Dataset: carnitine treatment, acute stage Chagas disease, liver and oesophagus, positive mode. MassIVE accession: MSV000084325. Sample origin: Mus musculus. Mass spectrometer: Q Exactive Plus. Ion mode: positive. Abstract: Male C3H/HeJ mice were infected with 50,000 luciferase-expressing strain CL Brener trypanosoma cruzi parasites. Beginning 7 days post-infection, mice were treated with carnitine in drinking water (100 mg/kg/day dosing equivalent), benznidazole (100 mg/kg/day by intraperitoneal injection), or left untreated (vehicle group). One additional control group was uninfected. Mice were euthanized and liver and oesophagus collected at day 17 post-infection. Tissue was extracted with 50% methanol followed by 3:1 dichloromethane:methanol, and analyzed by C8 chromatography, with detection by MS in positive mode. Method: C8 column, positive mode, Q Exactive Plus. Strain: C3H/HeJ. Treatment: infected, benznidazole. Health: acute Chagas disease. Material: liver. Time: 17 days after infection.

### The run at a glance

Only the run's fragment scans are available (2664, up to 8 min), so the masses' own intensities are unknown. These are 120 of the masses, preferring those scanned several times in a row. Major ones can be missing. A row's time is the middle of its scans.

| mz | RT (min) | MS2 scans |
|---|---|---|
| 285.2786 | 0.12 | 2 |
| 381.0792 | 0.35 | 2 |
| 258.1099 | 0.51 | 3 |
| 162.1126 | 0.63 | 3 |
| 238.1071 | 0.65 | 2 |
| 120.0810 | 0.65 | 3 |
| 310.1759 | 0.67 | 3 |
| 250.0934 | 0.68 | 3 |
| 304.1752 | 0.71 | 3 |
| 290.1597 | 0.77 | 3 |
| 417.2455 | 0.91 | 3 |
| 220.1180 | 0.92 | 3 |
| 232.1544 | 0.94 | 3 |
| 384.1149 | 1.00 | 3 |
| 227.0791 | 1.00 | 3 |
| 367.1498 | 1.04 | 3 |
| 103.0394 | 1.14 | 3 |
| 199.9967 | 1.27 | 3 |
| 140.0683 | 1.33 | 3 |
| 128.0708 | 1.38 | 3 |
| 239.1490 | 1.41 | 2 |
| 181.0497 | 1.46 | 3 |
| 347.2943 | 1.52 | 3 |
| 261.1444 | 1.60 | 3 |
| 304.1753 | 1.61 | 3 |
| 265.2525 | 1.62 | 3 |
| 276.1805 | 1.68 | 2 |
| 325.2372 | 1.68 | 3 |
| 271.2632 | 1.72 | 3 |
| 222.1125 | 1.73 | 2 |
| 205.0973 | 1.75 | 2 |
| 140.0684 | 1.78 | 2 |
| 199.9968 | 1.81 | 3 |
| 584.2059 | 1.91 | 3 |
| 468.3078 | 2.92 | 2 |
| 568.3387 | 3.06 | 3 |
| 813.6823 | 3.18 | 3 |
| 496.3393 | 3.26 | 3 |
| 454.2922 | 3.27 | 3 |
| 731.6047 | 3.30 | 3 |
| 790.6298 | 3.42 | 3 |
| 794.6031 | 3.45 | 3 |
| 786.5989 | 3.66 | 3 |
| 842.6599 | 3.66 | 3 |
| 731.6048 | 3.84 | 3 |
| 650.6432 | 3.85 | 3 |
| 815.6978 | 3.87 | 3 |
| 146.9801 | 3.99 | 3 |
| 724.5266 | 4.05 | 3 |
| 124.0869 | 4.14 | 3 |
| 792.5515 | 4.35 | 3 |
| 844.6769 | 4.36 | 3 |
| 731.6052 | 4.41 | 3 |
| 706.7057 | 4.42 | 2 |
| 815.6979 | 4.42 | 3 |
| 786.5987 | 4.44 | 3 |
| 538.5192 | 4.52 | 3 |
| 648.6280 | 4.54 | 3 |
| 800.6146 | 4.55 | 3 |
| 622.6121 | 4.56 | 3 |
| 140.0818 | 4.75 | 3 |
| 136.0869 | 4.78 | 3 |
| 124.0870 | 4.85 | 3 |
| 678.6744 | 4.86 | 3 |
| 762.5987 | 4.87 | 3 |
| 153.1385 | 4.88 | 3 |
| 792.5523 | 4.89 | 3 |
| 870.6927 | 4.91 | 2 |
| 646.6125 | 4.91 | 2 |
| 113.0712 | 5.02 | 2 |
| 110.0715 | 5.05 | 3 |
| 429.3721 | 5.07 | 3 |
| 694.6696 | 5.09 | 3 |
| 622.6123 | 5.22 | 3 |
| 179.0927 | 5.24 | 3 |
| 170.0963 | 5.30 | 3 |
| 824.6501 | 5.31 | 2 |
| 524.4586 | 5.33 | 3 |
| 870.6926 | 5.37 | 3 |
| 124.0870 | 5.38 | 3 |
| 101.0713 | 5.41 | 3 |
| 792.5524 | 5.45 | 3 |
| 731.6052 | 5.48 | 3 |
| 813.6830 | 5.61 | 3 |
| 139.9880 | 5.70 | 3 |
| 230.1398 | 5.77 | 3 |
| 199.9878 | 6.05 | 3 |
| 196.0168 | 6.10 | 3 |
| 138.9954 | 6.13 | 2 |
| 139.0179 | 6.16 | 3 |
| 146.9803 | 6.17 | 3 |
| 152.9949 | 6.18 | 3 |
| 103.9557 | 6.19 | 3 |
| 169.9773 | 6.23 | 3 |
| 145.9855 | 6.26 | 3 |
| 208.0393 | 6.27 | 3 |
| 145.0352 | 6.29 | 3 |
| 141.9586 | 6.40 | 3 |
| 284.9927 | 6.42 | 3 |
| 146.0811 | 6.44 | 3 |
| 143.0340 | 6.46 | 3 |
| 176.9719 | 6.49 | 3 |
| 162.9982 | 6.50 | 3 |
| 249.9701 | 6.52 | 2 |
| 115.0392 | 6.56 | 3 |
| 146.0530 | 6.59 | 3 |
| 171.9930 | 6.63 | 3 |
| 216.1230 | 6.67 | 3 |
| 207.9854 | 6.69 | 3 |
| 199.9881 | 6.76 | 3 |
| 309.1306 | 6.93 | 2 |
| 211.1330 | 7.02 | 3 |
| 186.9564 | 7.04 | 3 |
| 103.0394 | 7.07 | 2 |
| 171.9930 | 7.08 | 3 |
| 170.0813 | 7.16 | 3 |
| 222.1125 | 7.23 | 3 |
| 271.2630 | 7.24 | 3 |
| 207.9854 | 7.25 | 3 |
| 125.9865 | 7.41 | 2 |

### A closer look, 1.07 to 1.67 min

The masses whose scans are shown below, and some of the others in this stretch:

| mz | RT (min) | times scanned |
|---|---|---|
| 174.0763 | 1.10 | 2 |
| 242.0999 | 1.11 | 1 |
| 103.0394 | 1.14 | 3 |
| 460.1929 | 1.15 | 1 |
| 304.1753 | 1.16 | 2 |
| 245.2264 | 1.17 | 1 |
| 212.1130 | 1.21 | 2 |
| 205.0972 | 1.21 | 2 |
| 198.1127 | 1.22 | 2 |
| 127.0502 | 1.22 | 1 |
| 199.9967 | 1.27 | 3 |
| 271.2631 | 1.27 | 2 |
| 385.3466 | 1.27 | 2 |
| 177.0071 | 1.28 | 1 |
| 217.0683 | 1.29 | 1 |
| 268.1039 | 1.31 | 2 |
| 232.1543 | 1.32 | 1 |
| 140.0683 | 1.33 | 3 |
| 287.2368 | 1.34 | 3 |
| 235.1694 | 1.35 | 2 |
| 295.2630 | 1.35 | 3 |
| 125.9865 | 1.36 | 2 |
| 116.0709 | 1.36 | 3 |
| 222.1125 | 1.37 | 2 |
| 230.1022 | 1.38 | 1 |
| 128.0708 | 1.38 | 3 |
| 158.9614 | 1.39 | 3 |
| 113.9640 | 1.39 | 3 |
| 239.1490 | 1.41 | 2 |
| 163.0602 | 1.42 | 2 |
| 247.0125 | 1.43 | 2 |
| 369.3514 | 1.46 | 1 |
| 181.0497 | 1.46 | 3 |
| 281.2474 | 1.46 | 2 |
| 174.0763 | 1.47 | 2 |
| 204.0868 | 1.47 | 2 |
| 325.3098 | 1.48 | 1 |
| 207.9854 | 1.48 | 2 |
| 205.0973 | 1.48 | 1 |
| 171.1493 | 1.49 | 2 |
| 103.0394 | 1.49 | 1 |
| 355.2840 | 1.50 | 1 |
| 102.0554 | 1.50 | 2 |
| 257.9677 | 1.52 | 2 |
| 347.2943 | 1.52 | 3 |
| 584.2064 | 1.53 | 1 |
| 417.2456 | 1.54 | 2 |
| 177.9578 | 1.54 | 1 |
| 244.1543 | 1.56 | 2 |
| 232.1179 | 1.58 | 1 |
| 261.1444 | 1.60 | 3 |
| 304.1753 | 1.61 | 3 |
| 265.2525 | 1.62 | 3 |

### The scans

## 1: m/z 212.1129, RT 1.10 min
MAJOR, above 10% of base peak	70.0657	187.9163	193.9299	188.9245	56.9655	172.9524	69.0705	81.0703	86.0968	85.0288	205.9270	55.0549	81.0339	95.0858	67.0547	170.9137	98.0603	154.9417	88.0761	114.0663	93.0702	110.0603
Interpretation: By mass alone: 114.0663 C4H8N3O+, 88.0761 C4H10NO+, 69.0705 C5H9+, 55.0549 C4H7+. Formula: undetermined. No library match.

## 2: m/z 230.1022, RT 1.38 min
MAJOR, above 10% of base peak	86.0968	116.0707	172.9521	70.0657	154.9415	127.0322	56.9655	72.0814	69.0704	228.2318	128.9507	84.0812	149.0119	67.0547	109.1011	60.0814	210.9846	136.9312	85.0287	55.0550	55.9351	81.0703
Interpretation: Ion formula probably C10H16NO5+. Another ion of the same compound would help confirm this. (p = 0.84).
Annotated peaks: 55.0550: C4H7+ | 60.0814: C3H10N+ | 67.0547: C5H7+ | 69.0704: C5H9+ | 70.0657: C4H8N+ | 72.0814: C4H10N+ | 81.0703: C6H9+ | 84.0812: C5H10N+ | 85.0287: C4H5O2+ | 86.0968: C5H12N+ | 109.1011: C8H13+ | 116.0707: C5H10NO2+

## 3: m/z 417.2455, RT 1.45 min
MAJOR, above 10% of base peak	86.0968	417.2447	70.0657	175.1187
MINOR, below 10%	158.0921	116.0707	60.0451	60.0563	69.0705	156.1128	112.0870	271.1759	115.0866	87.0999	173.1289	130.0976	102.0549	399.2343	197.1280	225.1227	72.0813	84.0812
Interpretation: Likely formula C17H32N6O6 ([M+H]+, ion C17H33N6O6+). (p = 1.00). Class: Polypeptides.
Annotated peaks: 60.0451: C2H6NO+ | 69.0705: C5H9+ | 70.0657: C4H8N+ | 86.0968: C5H12N+ | 112.0870: C5H10N3+ | 115.0866: C5H11N2O+ | 116.0707: C5H10NO2+ | 156.1128: C7H14N3O+ | 158.0921: C6H12N3O2+ | 175.1187: C6H15N4O2+ | 271.1759: C12H23N4O3+ | 417.2447: precursor

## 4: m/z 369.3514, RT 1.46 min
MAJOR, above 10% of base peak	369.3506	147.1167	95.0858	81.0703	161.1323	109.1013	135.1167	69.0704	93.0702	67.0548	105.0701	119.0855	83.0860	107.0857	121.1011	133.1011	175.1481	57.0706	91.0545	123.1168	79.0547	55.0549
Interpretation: Composition C27H45+; not identified further. (p = 1.00). Class: Steroids and steroid derivatives.
Annotated peaks: 55.0549: C4H7+ | 57.0706: C4H9+ | 67.0548: C5H7+ | 69.0704: C5H9+ | 79.0547: C6H7+ | 81.0703: C6H9+ | 83.0860: C6H11+ | 91.0545: C7H7+ | 93.0702: C7H9+ | 95.0858: C7H11+ | 105.0701: C8H9+ | 107.0857: C8H11+ | 109.1013: C8H13+ | 119.0855: C9H11+ | 121.1011: C9H13+ | 123.1168: C9H15+ | 133.1011: C10H13+ | 135.1167: C10H15+ | 147.1167: C11H15+ | 161.1323: C12H17+ | 175.1481: C13H19+ | 369.3506: precursor

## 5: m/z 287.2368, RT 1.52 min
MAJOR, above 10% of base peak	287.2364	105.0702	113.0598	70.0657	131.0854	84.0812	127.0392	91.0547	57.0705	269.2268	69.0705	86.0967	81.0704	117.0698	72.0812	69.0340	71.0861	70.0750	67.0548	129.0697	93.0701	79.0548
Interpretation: Losses from the precursor: H2O to 269.2268. By mass alone: 131.0854 C10H11+, 129.0697 C10H9+, 117.0698 C9H9+, 105.0702 C8H9+, 93.0701 C7H9+, 91.0547 C7H7+, 86.0967 C5H12N+, 84.0812 C5H10N+, 81.0704 C6H9+, 79.0548 C6H7+, 72.0812 C4H10N+, 71.0861 C5H11+, 70.0657 C4H8N+, 69.0705 C5H9+, 69.0340 C4H5O+, 67.0548 C5H7+, 57.0705 C4H9+. Possible markers: 91.0547 (benzyl or tropylium), 86.0967 (leucine or isoleucine immonium), 84.0812 (lysine or pipecolate immonium). Formula: undetermined. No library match.

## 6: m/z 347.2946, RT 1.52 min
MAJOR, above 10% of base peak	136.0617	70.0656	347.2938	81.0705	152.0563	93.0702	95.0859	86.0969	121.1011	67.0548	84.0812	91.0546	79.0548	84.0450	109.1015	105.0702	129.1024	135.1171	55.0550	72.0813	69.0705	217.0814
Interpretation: By mass alone: 135.1171 C10H15+, 129.1024 C6H13N2O+, 121.1011 C9H13+, 109.1015 C8H13+, 105.0702 C8H9+, 95.0859 C7H11+, 93.0702 C7H9+, 91.0546 C7H7+, 86.0969 C5H12N+, 84.0812 C5H10N+, 84.0450 C4H6NO+, 81.0705 C6H9+, 79.0548 C6H7+, 72.0813 C4H10N+, 70.0656 C4H8N+, 69.0705 C5H9+, 67.0548 C5H7+, 55.0550 C4H7+. Possible markers: 91.0546 (benzyl or tropylium), 86.0969 (leucine or isoleucine immonium), 84.0812 (lysine or pipecolate immonium). Formula: undetermined. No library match.

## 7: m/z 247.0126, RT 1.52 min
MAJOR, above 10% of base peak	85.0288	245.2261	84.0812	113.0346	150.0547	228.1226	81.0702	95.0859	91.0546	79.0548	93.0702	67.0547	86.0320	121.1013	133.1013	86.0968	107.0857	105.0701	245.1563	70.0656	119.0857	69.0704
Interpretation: By mass alone: 113.0346 C4H5N2O2+, 85.0288 C4H5O2+, 67.0547 C5H7+. Formula: undetermined. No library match.

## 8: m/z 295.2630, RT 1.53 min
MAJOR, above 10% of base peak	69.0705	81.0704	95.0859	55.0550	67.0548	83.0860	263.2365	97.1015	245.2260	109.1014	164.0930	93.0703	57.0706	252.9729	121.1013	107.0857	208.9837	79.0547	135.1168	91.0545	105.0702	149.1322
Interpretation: FA 18:1;O methyl ester, C19H36O3, [M+H-H2O]+ (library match).
Annotated peaks: 55.0550: C4H7+ | 57.0706: C4H9+ | 67.0548: C5H7+ | 69.0705: C5H9+ | 79.0547: C6H7+ | 81.0704: C6H9+ | 83.0860: C6H11+ | 91.0545: C7H7+ | 93.0703: C7H9+ | 95.0859: C7H11+ | 97.1015: C7H13+ | 105.0702: C8H9+ | 107.0857: C8H11+ | 109.1014: C8H13+ | 121.1013: C9H13+ | 135.1168: C10H15+ | 149.1322: C11H17+ | 245.2260: C18H29+ | 263.2365: C18H31O+ (CH4O lost)

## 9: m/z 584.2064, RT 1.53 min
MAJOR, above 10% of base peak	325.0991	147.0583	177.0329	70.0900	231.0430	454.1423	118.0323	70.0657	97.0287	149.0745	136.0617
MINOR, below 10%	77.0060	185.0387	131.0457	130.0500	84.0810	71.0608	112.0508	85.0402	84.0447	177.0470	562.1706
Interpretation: Likely formula C21H37N5O10S2 ([M+H]+, ion C21H38N5O10S2+). (p = 0.90).
Annotated peaks: 70.0657: C4H8N+ | 71.0608: C3H7N2+ | 77.0060: C2H5OS+ | 84.0447: C4H6NO+ | 84.0810: C5H10N+ | 85.0402: C3H5N2O+ | 97.0287: C5H5O2+ | 112.0508: C4H6N3O+ | 118.0323: C4H8NOS+ | 130.0500: C5H8NO3+ | 131.0457: C4H7N2O3+ | 136.0617: C5H6N5+ | 147.0583: C5H11N2OS+ | 149.0745: C5H13N2OS+ | 454.1423: C15H28N5O7S2+
Structure candidates for C21H37N5O10S2 [M+H]+, most likely first: CC(C)(CO)C(O)C(=O)NCCC(=O)NCCSSCC(NC(=O)CCC(N)C(=O)O)C(=O)NCC(=O)O (in silico) 0.23 | none of these 0.77

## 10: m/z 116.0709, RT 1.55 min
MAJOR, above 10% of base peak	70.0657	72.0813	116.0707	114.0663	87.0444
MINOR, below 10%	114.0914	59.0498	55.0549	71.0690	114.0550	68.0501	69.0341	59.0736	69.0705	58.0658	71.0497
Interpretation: Tentatively Proline, O=C(O)C1CCCN1 (C5H9NO2, [M+H]+). (p = 0.68). Class: Carboxylic acids and derivatives.
Annotated peaks: 55.0549: C4H7+ (CH3NO2 lost) | 59.0498: C3H7O+ (C2H3NO lost) | 70.0657: C4H8N+ (CH2O2 lost) | 72.0813: C4H10N+ (CO2 lost) | 87.0444: C4H7O2+ (CH3N lost) | 116.0707: precursor
Structure candidates for C5H9NO2 [M+H]+, most likely first: Proline, O=C(O)C1CCCN1 0.68 | 2-imino-3-methylbutanoic acid, CC(C)C(=N)C(=O)O 0.04 | 2-(prop-1-enylamino)acetic acid, CC=CNCC(=O)O 0.03 | none of these 0.25

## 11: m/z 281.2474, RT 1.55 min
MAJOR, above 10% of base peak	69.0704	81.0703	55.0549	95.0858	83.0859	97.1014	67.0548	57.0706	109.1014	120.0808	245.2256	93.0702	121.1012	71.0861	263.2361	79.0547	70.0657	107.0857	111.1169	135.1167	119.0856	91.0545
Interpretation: By mass alone: 135.1167 C10H15+, 121.1012 C9H13+, 111.1169 C8H15+, 109.1014 C8H13+, 107.0857 C8H11+, 97.1014 C7H13+, 95.0858 C7H11+, 93.0702 C7H9+, 83.0859 C6H11+, 81.0703 C6H9+, 79.0547 C6H7+, 71.0861 C5H11+, 70.0657 C4H8N+, 69.0704 C5H9+, 67.0548 C5H7+, 57.0706 C4H9+, 55.0549 C4H7+. Possible markers: 70.0657 (proline immonium). Formula: undetermined. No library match.

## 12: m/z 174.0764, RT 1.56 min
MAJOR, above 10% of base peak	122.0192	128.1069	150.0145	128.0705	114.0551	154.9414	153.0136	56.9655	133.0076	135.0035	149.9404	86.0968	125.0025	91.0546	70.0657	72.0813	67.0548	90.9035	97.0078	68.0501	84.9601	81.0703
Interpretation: Composition C7H12NO4+; not identified further. This scan alone may not settle the call. Some main peaks are unassigned, so the spectrum may be mixed.

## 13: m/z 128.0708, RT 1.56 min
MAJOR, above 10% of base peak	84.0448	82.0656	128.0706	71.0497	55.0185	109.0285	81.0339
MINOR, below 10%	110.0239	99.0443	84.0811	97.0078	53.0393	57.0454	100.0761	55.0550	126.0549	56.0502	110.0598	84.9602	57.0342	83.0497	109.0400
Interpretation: Composition C6H10NO2+; not identified further. (p = 1.00).
Annotated peaks: 53.0393: C4H5+ (C2H5NO2 lost) | 55.0185: C3H3O+ (C3H7NO lost) | 55.0550: C4H7+ (C2H3NO2 lost) | 56.0502: C3H6N+ (C3H4O2 lost) | 57.0342: C3H5O+ (C3H5NO lost) | 71.0497: C4H7O+ (C2H3NO lost) | 81.0339: C5H5O+ (CH5NO lost) | 82.0656: C5H8N+ (CH2O2 lost) | 83.0497: C5H7O+ (CH3NO lost) | 84.0448: C4H6NO+ (C2H4O lost) | 84.0811: C5H10N+ (CO2 lost) | 99.0443: C5H7O2+ (CH3N lost) | 100.0761: C5H10NO+ (CO lost) | 110.0598: C6H8NO+ (H2O lost) | 128.0706: precursor

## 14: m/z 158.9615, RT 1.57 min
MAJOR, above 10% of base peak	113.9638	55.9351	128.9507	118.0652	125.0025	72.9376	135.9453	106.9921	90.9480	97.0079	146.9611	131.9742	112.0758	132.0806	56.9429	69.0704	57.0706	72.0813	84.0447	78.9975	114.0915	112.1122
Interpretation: Likely salt cluster ion. (p = 0.80)

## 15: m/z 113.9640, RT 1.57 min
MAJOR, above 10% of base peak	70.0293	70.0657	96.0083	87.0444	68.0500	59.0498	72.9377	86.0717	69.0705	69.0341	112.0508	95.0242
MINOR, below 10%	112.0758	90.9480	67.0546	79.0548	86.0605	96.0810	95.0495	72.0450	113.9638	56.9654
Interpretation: Probably not a sample metabolite as such: iron adduct ion, FeC2H4NO+. This scan alone may not settle the call. (p = 0.95)

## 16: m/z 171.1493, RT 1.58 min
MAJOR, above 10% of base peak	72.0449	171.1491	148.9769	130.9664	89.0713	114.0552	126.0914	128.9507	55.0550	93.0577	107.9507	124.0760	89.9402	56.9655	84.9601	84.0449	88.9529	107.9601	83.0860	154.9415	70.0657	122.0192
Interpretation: Ion formula probably C9H19N2O+. This scan alone may not settle the call.

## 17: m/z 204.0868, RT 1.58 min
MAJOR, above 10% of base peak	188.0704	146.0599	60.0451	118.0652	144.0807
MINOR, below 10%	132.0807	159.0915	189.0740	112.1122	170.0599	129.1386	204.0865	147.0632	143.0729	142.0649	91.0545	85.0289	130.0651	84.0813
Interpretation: Composition C8H14NO5+; not identified further. This scan alone may not settle the call. Some main peaks are unassigned, so the spectrum may be mixed.

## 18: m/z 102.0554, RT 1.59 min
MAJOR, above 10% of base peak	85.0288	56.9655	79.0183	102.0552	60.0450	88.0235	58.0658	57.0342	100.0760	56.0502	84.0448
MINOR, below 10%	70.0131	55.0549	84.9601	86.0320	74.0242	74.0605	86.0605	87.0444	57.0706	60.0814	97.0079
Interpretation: Likely formula C4H7NO2 ([M+H]+, ion C4H8NO2+). (p = 0.72).
Annotated peaks: 56.0502: C3H6N+ (CH2O2 lost) | 57.0342: C3H5O+ (CH3NO lost) | 58.0658: C3H8N+ (CO2 lost) | 60.0450: C2H6NO+ (C2H2O lost) | 74.0242: C2H4NO2+ (C2H4 lost) | 74.0605: C3H8NO+ (CO lost) | 84.0448: C4H6NO+ (H2O lost) | 85.0288: C4H5O2+ (NH3 lost) | 102.0552: precursor
Structure candidates for C4H7NO2 [M+H]+, most likely first: Acetoacetamide, CC(=O)CC(N)=O 0.24 | none of these 0.76

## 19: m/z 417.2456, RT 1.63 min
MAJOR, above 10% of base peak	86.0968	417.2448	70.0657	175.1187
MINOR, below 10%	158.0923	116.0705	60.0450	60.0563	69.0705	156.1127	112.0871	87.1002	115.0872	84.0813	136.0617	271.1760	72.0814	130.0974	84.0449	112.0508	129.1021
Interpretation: Likely formula C17H32N6O6 ([M+H]+, ion C17H33N6O6+). (p = 1.00). Class: Polypeptides.
Annotated peaks: 60.0450: C2H6NO+ | 69.0705: C5H9+ | 70.0657: C4H8N+ | 84.0813: C5H10N+ | 86.0968: C5H12N+ | 112.0871: C5H10N3+ | 115.0872: C5H11N2O+ | 116.0705: C5H10NO2+ | 156.1127: C7H14N3O+ | 158.0923: C6H12N3O2+ | 175.1187: C6H15N4O2+ | 417.2448: precursor

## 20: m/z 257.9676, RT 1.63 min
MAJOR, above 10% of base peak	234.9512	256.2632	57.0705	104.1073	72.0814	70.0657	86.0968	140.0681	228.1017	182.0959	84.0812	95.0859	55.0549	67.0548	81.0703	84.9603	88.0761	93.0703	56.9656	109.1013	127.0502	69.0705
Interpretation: Likely inorganic or metal-containing ion. This scan alone may not settle the call. (p = 0.76)

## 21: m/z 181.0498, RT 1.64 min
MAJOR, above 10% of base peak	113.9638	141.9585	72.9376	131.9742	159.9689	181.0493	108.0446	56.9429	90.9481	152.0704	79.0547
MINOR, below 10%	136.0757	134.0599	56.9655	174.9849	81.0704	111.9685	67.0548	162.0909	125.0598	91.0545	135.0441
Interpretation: Ion formula probably C9H9O4+. The call may need more than this one scan. Some main peaks are unassigned, so the spectrum may be mixed.

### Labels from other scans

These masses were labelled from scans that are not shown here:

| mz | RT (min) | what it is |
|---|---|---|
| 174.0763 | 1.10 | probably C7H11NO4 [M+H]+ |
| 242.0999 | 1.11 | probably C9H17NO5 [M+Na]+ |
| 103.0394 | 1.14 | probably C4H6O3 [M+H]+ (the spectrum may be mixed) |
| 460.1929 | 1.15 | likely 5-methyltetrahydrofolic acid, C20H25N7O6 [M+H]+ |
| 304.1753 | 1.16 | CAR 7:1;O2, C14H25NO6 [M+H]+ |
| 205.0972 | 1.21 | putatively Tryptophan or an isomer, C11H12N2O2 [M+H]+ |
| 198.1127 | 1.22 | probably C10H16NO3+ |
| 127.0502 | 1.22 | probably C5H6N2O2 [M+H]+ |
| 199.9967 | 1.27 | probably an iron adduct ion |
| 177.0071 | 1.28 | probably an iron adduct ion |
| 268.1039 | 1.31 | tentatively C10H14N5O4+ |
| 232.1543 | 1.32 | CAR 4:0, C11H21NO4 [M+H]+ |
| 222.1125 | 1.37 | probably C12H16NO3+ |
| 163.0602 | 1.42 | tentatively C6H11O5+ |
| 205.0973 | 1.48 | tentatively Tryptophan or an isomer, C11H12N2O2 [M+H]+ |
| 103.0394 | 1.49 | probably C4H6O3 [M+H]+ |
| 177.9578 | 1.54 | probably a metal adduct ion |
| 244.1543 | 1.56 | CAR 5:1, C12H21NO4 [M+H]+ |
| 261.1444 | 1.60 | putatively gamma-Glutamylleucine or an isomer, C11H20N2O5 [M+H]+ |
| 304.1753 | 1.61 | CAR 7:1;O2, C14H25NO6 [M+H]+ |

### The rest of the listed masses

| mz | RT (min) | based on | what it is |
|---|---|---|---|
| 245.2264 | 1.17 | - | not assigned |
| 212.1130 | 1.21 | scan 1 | not assigned |
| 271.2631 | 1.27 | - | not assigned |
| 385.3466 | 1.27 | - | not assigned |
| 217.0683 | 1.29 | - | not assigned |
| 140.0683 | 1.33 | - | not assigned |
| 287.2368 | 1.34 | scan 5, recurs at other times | not assigned (perhaps background, or a peak's tail) |
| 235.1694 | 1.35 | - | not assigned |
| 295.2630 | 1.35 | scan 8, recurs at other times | putatively FA 18:1;O methyl ester, C19H36O3 [M+H-H2O]+ (perhaps background, or a peak's tail) |
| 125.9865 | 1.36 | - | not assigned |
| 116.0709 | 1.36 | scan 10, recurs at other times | tentatively Proline, C5H9NO2 [M+H]+ (perhaps background, or a peak's tail) |
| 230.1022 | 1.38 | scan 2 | tentatively C10H16NO5+ |
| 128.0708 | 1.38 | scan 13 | C6H10NO2+ |
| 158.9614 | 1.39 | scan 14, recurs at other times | probably a salt cluster ion (perhaps background, or a peak's tail) |
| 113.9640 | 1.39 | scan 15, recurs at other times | probably an iron adduct ion (perhaps background, or a peak's tail) |
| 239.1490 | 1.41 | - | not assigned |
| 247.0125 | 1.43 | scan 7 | not assigned |
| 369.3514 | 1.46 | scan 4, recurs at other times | C27H45+ (perhaps background, or a peak's tail) |
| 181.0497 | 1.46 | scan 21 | tentatively C9H9O4+ (the spectrum may be mixed) |
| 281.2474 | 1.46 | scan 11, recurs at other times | not assigned (perhaps background, or a peak's tail) |
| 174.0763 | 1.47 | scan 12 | probably C7H12NO4+ (the spectrum may be mixed) |
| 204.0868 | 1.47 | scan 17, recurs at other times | probably C8H14NO5+ (the spectrum may be mixed) (perhaps background, or a peak's tail) |
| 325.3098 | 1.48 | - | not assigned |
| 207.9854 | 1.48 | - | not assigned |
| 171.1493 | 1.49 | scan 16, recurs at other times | tentatively C9H19N2O+ (perhaps background, or a peak's tail) |
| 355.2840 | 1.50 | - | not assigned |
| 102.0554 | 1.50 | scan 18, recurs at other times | probably C4H7NO2 [M+H]+ (perhaps background, or a peak's tail) |
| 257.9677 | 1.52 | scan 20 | probably an inorganic or metal-containing ion |
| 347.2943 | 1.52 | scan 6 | not assigned |
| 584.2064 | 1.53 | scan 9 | probably C21H37N5O10S2 [M+H]+ |
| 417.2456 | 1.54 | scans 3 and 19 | probably C17H32N6O6 [M+H]+ |
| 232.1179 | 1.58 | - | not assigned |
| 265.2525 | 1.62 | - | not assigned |